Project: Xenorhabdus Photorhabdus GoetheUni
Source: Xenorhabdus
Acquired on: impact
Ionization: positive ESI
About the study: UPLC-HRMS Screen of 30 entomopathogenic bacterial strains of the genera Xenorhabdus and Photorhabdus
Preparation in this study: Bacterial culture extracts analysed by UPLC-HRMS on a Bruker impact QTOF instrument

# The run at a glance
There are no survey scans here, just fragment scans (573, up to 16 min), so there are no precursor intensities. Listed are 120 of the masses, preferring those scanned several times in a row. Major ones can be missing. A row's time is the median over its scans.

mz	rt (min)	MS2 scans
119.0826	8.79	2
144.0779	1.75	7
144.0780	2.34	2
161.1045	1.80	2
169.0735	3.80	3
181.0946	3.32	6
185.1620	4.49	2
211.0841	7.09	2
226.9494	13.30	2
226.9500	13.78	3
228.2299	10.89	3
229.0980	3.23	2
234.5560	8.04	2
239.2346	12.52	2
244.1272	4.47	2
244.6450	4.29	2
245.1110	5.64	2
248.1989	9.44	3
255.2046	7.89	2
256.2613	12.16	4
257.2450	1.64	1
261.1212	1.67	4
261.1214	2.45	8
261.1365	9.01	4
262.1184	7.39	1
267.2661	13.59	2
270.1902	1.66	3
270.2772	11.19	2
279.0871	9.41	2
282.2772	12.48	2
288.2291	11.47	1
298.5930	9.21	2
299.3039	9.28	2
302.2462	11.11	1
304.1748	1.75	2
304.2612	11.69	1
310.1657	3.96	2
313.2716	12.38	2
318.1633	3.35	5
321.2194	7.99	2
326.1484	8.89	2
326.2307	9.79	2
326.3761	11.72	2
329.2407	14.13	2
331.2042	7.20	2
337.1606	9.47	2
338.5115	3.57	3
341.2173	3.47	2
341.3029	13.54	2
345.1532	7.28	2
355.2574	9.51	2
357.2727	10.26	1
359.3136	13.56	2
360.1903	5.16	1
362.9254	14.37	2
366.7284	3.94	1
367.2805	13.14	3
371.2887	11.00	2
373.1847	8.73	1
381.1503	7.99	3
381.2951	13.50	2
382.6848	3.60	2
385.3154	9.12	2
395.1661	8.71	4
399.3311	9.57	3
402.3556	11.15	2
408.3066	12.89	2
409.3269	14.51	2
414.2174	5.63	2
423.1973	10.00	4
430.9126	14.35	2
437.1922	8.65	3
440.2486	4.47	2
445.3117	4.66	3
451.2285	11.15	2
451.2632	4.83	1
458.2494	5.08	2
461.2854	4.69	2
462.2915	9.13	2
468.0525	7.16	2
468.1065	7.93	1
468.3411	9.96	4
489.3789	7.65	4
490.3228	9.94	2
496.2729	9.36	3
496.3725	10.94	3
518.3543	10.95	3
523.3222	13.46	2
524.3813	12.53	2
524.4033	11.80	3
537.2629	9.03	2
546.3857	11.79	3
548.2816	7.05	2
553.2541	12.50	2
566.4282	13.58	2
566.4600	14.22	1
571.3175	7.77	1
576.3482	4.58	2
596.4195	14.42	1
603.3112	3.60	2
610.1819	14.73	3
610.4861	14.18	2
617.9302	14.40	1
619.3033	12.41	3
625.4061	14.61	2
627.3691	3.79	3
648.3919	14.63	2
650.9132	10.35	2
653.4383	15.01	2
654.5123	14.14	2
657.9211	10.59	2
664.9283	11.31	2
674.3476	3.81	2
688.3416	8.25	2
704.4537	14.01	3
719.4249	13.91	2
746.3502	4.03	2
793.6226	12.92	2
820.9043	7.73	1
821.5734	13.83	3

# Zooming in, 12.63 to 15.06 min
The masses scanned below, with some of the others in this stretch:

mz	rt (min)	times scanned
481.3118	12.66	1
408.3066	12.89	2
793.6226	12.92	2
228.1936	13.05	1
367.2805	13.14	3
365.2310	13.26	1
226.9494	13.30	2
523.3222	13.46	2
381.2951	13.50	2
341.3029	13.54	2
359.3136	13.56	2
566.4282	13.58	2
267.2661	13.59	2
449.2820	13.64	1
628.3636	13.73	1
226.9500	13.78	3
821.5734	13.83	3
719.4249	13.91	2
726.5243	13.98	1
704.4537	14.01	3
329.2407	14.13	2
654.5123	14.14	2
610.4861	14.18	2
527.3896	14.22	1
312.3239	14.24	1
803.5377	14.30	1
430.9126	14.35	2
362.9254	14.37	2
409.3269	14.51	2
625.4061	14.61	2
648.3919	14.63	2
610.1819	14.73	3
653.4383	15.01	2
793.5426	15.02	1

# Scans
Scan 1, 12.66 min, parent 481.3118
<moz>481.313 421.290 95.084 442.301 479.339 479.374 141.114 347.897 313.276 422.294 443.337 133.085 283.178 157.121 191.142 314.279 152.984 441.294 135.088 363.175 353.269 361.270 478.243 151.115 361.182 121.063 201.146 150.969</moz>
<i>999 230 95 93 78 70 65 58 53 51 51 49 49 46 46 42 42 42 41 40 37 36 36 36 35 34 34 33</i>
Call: Mass differences fit C2H4O2 to 421.290. Small ions: 157.121 C9H17O2+, 133.085 C6H13O3+. Possible markers: 133.085 (polyethylene glycol unit).

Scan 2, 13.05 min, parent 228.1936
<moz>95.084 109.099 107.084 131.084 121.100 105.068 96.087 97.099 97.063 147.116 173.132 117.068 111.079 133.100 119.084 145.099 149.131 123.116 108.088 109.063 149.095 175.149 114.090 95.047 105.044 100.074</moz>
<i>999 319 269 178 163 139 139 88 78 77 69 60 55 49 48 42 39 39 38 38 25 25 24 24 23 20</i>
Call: Ion formula probably C13H26NO2+. Some main peaks are unassigned, so the spectrum may be mixed.

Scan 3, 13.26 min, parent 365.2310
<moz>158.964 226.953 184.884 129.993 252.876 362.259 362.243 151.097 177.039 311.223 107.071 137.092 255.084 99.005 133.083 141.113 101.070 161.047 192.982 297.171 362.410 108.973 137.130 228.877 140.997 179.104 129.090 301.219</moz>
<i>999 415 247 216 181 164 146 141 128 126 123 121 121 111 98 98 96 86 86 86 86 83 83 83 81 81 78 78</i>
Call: Small ions: 129.090 C7H13O2+, 101.070 C4H9N2O+.

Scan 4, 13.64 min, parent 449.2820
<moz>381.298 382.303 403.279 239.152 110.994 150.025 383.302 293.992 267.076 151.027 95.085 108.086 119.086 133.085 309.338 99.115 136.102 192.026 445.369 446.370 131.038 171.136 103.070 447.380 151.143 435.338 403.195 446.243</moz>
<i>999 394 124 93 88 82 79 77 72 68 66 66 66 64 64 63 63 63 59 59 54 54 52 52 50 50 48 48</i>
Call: Small ions: 133.085 C6H13O3+, 95.085 C7H11+.

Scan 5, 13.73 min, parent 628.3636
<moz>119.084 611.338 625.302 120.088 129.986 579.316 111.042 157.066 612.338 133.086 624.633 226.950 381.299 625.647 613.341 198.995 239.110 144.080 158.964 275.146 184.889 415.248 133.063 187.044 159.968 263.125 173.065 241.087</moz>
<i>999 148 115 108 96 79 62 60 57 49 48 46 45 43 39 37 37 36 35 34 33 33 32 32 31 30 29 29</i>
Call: Mass differences fit NH3 to 611.338. Small ions: 119.084 C9H11+.

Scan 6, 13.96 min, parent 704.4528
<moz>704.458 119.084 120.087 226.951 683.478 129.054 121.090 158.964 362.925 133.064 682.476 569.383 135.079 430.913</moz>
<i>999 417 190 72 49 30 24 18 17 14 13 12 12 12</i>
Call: Small ions: 129.054 C6H9O3+, 119.084 C9H11+.

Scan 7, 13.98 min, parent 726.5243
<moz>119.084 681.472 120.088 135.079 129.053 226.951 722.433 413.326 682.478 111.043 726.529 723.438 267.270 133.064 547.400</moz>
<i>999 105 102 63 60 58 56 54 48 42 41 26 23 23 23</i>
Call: Small ions: 135.079 C9H11O+, 119.084 C9H11+.

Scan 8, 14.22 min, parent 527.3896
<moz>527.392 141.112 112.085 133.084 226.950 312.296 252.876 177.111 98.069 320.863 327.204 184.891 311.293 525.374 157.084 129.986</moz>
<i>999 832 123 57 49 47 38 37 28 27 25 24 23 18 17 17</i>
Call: Small ions: 141.112 C6H13N4+, 112.085 C5H10N3+.

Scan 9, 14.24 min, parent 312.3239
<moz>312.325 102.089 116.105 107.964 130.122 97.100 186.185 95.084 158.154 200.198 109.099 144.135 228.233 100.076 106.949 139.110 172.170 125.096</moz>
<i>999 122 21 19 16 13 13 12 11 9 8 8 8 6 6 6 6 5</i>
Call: Ion formula probably C20H42NO+.

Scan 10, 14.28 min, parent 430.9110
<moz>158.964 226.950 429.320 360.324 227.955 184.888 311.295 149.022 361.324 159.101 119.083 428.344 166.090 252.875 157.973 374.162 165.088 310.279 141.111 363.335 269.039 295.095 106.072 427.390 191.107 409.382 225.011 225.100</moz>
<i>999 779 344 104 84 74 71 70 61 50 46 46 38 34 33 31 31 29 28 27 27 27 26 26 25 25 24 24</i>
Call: Reads as salt cluster ion.

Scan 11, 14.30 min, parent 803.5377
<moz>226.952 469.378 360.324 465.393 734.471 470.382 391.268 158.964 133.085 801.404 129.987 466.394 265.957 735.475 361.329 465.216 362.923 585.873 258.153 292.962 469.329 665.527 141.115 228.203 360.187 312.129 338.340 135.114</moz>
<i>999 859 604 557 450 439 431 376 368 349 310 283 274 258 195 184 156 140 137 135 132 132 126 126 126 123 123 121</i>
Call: Composition C48H76NaO8+; not identified further. This scan alone may not settle the call.

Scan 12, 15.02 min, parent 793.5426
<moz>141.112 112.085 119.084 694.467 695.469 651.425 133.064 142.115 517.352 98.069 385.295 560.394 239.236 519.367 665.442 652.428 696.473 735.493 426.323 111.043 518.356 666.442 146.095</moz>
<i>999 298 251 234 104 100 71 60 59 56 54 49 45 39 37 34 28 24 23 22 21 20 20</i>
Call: Small ions: 141.112 C6H13N4+, 119.084 C9H11+, 112.085 C5H10N3+.

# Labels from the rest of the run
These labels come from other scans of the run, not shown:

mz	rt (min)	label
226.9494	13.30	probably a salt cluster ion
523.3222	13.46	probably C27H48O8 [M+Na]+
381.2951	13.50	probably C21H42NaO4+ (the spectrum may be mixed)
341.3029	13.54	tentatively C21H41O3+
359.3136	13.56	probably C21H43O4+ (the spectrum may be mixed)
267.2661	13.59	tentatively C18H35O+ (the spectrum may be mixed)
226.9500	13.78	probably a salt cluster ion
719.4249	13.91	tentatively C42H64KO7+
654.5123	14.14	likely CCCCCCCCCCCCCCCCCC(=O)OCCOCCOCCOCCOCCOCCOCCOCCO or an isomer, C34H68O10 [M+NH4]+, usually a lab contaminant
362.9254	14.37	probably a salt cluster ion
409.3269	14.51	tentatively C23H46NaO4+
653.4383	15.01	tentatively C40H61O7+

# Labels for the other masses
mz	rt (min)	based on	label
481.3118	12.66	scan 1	no label
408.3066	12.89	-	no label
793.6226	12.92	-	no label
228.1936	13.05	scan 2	tentatively C13H26NO2+ (the spectrum may be mixed)
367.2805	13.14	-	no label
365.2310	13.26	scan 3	no label
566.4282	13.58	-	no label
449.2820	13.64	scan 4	no label
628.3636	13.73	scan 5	no label
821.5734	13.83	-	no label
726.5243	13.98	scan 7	no label
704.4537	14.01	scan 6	no label
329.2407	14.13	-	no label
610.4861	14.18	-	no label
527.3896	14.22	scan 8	no label
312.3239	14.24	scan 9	tentatively C20H42NO+
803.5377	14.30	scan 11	probably C48H76NaO8+
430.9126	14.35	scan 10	probably a salt cluster ion
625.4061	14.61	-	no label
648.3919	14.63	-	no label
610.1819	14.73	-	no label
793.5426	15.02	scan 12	no label